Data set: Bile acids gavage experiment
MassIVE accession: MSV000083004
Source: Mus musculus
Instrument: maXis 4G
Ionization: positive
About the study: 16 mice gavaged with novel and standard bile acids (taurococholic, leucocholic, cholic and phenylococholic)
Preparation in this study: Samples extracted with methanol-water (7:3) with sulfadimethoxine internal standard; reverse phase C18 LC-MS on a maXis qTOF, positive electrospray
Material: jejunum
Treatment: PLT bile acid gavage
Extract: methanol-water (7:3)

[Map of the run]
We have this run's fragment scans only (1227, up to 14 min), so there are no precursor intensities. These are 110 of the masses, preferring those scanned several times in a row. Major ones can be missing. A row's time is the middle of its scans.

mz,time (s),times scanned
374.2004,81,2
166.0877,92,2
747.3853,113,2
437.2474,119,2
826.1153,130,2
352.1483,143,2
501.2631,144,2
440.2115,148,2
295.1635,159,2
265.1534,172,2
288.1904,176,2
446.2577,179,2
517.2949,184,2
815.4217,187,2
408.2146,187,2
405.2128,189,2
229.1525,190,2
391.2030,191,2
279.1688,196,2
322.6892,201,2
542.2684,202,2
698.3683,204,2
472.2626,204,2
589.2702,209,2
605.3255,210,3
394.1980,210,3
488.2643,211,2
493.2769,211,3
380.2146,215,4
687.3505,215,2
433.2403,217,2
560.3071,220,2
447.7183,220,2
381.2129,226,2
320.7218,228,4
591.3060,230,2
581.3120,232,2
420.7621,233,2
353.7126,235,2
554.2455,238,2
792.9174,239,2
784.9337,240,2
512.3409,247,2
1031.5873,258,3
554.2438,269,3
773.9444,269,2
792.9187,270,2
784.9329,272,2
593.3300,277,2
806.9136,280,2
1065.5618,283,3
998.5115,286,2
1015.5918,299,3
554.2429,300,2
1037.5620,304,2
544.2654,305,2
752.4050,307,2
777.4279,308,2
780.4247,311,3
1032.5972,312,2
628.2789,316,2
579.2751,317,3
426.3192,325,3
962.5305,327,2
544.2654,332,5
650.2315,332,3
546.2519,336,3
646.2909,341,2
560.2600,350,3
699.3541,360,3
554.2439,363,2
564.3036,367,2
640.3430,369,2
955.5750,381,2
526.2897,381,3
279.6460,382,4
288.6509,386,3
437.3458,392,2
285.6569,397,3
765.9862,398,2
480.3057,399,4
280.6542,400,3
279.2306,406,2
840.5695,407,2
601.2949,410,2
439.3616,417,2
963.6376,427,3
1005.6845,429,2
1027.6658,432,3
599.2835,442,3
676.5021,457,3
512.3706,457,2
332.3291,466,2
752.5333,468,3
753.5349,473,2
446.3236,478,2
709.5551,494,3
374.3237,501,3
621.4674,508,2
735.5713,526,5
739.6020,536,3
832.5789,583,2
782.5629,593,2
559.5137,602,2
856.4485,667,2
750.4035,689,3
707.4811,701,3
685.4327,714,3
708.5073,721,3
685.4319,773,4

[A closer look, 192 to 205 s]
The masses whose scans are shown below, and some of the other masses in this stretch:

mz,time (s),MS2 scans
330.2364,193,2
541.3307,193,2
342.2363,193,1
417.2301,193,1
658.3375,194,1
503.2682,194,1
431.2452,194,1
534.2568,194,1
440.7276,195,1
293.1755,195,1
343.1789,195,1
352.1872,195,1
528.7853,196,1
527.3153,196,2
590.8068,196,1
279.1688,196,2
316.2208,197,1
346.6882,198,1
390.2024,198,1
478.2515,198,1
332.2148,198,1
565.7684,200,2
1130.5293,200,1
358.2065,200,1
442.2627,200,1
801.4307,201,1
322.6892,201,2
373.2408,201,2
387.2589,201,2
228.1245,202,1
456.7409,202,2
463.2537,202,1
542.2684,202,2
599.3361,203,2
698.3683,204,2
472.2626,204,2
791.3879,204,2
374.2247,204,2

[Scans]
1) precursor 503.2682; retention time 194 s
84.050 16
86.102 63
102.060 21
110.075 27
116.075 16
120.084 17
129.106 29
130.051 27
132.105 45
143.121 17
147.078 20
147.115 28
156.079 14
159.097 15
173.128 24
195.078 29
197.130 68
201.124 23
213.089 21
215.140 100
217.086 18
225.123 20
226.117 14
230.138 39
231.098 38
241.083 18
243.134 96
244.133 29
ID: Peaks explained: 244.133 C15H18NO2+, 243.134 C11H19N2O4+, 231.098 C9H15N2O5+, 215.140 C10H19N2O3+, 197.130 C10H17N2O2+, 195.078 C9H11N2O3+. Best ion formula, uncertain: C22H39N4O9+. (p = 0.69).
Ranked candidates for C22H38N4O9 [M+H]+:
- CC(C)CC(N)C(=O)NC(CCC(=O)O)C(=O)NC(CCC(=O)O)C(=O)NC(CC(C)C)C(=O)O (15%)
- other (85%)

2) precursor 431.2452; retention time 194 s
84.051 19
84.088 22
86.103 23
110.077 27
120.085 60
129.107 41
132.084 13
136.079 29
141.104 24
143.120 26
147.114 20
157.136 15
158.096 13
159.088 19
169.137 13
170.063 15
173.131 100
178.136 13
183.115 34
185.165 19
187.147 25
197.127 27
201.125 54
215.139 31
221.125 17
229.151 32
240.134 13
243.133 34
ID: Best ion formula, uncertain: C19H35N4O7+. This scan alone may not settle the call. Much of the strong signal is not assigned to this ion.

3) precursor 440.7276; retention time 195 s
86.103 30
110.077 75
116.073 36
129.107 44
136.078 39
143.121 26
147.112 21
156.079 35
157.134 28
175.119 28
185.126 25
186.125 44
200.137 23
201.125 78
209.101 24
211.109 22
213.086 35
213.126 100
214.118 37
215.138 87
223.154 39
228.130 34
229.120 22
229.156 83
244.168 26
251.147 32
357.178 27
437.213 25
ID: Unknown.

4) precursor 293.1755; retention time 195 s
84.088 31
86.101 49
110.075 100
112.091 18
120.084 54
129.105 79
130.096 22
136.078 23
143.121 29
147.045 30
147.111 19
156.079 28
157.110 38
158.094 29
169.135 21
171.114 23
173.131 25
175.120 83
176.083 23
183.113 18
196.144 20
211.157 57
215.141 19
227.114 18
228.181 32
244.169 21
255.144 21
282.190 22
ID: Low-mass fragments fit 169.135 C9H17N2O+.

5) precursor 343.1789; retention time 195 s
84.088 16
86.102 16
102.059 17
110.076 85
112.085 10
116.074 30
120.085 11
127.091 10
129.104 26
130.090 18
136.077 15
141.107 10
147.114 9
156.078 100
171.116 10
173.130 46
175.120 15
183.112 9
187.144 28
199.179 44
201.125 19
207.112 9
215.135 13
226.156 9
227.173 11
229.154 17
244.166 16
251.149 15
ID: Low-mass fragments fit 136.077 C8H10NO+.

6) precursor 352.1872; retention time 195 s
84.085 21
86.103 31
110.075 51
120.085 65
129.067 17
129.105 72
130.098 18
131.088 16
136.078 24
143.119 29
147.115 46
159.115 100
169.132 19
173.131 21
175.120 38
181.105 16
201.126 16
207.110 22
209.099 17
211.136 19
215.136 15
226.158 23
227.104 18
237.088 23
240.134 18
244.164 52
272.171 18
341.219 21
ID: Low-mass fragments fit 143.119 C7H15N2O+, 130.098 C5H12N3O+.

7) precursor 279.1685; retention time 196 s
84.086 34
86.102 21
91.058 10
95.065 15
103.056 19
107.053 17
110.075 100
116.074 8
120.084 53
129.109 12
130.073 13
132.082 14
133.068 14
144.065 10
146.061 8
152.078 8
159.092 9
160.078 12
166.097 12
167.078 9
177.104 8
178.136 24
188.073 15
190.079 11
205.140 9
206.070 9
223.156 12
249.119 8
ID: Assigned product ions: 177.104 C10H13N2O+, 159.092 C10H11N2+, 146.061 C9H8NO+, 132.082 C9H10N+. Best ion formula, uncertain: C15H23N2O3+. Much of the strong signal is not assigned to this ion.

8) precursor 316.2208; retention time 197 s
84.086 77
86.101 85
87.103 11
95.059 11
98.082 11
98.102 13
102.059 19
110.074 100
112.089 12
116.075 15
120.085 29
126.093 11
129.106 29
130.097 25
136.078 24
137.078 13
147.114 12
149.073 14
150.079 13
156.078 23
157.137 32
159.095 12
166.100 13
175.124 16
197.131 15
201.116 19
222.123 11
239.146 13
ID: Unassigned.

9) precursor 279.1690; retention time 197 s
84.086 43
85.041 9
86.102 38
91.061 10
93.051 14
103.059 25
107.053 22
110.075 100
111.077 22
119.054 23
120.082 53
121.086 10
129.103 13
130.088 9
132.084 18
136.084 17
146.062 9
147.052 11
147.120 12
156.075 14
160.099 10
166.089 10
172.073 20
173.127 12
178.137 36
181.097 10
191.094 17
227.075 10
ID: Best ion formula, uncertain: C15H23N2O3+. This scan alone may not settle the call. Much of the strong signal is not assigned to this ion.

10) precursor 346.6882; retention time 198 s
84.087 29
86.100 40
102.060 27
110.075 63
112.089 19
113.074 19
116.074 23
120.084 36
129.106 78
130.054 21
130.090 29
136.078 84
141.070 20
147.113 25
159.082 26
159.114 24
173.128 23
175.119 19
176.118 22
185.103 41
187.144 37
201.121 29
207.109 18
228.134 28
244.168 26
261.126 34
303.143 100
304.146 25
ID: Low-mass fragments fit 141.070 C11H9+.

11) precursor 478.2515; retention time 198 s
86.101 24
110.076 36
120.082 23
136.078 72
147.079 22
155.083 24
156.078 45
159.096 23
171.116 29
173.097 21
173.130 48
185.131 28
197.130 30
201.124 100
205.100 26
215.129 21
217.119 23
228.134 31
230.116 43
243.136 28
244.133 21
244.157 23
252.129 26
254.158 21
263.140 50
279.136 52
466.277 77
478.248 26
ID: Fragment formulas: 279.136 C14H19N2O4+, 201.124 C9H17N2O3+. Best ion formula, uncertain: C24H36N3O7+. (p = 0.52)

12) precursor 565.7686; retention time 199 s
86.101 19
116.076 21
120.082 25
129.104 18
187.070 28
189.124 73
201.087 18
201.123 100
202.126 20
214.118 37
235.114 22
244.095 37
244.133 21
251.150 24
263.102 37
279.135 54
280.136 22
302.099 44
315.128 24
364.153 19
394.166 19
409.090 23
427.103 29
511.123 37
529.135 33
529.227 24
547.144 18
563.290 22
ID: Low-mass fragments fit 129.104 C6H13N2O+, 120.082 C8H10N+. Often a marker: 120.082 (phenylalanine immonium); isomers are possible.

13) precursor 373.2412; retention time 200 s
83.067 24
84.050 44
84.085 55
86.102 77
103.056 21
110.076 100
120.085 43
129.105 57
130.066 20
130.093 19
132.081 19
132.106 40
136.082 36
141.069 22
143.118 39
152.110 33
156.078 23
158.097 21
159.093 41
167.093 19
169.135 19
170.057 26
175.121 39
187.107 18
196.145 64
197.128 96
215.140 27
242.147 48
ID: Best ion formula, uncertain: C17H33N4O5+. This scan alone may not settle the call. Much of the strong signal is not assigned to this ion.

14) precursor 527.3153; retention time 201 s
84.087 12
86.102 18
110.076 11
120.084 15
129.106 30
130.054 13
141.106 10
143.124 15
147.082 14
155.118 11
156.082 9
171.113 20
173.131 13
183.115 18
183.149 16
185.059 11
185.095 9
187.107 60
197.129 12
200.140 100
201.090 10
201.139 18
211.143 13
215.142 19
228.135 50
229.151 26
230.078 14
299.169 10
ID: Assigned ions: 228.135 C10H18N3O3+, 200.140 C9H18N3O2+. Best ion formula, uncertain: C24H43N6O7+. (p = 0.69)

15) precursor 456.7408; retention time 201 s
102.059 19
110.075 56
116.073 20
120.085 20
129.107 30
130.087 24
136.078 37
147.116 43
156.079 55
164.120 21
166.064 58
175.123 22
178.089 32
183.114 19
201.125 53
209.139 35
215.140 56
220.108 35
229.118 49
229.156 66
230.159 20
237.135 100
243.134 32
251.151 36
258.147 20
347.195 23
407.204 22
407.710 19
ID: Low-mass fragments fit 130.087 C6H12NO2+.

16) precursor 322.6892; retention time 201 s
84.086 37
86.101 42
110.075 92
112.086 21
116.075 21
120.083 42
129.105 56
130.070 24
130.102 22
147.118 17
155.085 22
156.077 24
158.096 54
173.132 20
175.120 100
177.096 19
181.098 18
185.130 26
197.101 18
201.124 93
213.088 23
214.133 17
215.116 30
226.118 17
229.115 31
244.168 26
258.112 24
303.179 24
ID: No annotation.

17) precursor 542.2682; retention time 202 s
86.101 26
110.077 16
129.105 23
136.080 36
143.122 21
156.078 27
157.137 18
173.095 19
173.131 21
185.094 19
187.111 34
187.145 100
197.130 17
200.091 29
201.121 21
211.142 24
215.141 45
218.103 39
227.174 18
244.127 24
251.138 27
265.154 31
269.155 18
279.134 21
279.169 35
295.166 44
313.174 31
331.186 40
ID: Likely formula C25H39N3O10 ([M+H]+, ion C25H40N3O10+). This scan alone may not settle the call. (p = 0.85).
Ranked candidates for C25H39N3O10 [M+H]+:
- CC(C)CC(NC(=O)C(NCC(=O)C(O)C(O)C(O)CO)C(C)O)C(=O)NC(Cc1ccccc1)C(=O)O (in silico) (15%)
- other (85%)

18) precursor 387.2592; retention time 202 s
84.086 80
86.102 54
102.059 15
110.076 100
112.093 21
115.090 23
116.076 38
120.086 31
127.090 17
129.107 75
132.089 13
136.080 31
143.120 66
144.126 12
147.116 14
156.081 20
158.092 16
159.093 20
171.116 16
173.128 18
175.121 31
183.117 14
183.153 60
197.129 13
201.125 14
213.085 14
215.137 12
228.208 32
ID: Low-mass fragments fit 156.081 C11H10N+.

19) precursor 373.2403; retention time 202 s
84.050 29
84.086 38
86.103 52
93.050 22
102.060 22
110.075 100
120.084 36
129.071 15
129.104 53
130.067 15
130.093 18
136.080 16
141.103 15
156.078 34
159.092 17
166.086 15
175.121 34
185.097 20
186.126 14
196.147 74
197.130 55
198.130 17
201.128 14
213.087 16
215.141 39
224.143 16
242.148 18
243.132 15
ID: Best ion formula, uncertain: C17H33N4O5+. This scan alone may not settle the call.

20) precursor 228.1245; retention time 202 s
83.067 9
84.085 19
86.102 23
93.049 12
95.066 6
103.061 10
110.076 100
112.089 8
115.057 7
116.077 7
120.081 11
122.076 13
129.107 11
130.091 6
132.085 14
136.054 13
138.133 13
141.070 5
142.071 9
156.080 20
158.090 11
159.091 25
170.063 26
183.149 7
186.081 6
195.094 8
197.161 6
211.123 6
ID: Low-mass fragments fit 120.081 C8H10N+.

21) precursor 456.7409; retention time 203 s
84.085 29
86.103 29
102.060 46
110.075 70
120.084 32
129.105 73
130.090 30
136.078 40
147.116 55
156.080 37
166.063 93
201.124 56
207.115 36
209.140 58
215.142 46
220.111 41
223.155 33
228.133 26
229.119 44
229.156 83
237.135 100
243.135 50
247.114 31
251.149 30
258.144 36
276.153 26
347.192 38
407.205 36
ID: No confident match or formula.

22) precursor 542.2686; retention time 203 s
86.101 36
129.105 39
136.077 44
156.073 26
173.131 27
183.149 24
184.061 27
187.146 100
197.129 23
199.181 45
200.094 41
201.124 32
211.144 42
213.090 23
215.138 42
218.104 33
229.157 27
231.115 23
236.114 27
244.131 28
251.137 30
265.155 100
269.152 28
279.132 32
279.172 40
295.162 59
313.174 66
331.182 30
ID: Likely formula C25H39N3O10 ([M+H]+, ion C25H40N3O10+). This scan alone may not settle the call. (p = 0.86).
Ranked candidates for C25H39N3O10 [M+H]+:
- CC(C)CC(NC(=O)C(NCC(=O)C(O)C(O)C(O)CO)C(C)O)C(=O)NC(Cc1ccccc1)C(=O)O (in silico) (15%)
- other (85%)

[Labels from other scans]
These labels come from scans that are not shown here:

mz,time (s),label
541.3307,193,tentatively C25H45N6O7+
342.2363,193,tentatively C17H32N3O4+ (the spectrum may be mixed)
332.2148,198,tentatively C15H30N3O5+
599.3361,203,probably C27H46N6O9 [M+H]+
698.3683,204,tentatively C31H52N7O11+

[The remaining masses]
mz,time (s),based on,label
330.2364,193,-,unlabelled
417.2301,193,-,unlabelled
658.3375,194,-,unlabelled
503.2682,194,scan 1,tentatively C22H39N4O9+
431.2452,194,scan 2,tentatively C19H35N4O7+ (the spectrum may be mixed)
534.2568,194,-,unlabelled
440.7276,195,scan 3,unlabelled
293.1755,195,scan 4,unlabelled
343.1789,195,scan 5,unlabelled
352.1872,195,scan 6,unlabelled
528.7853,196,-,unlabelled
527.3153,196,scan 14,tentatively C24H43N6O7+
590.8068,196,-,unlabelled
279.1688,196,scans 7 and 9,tentatively C15H23N2O3+ (the spectrum may be mixed)
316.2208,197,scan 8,unlabelled
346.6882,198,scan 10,unlabelled
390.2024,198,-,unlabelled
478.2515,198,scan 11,tentatively C24H36N3O7+
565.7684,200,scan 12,unlabelled
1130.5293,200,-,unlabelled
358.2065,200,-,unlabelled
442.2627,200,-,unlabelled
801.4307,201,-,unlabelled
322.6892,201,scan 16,unlabelled
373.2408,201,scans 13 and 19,tentatively C17H33N4O5+ (the spectrum may be mixed)
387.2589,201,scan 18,unlabelled
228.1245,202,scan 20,unlabelled
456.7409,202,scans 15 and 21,unlabelled
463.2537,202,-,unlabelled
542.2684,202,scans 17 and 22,probably C25H39N3O10 [M+H]+
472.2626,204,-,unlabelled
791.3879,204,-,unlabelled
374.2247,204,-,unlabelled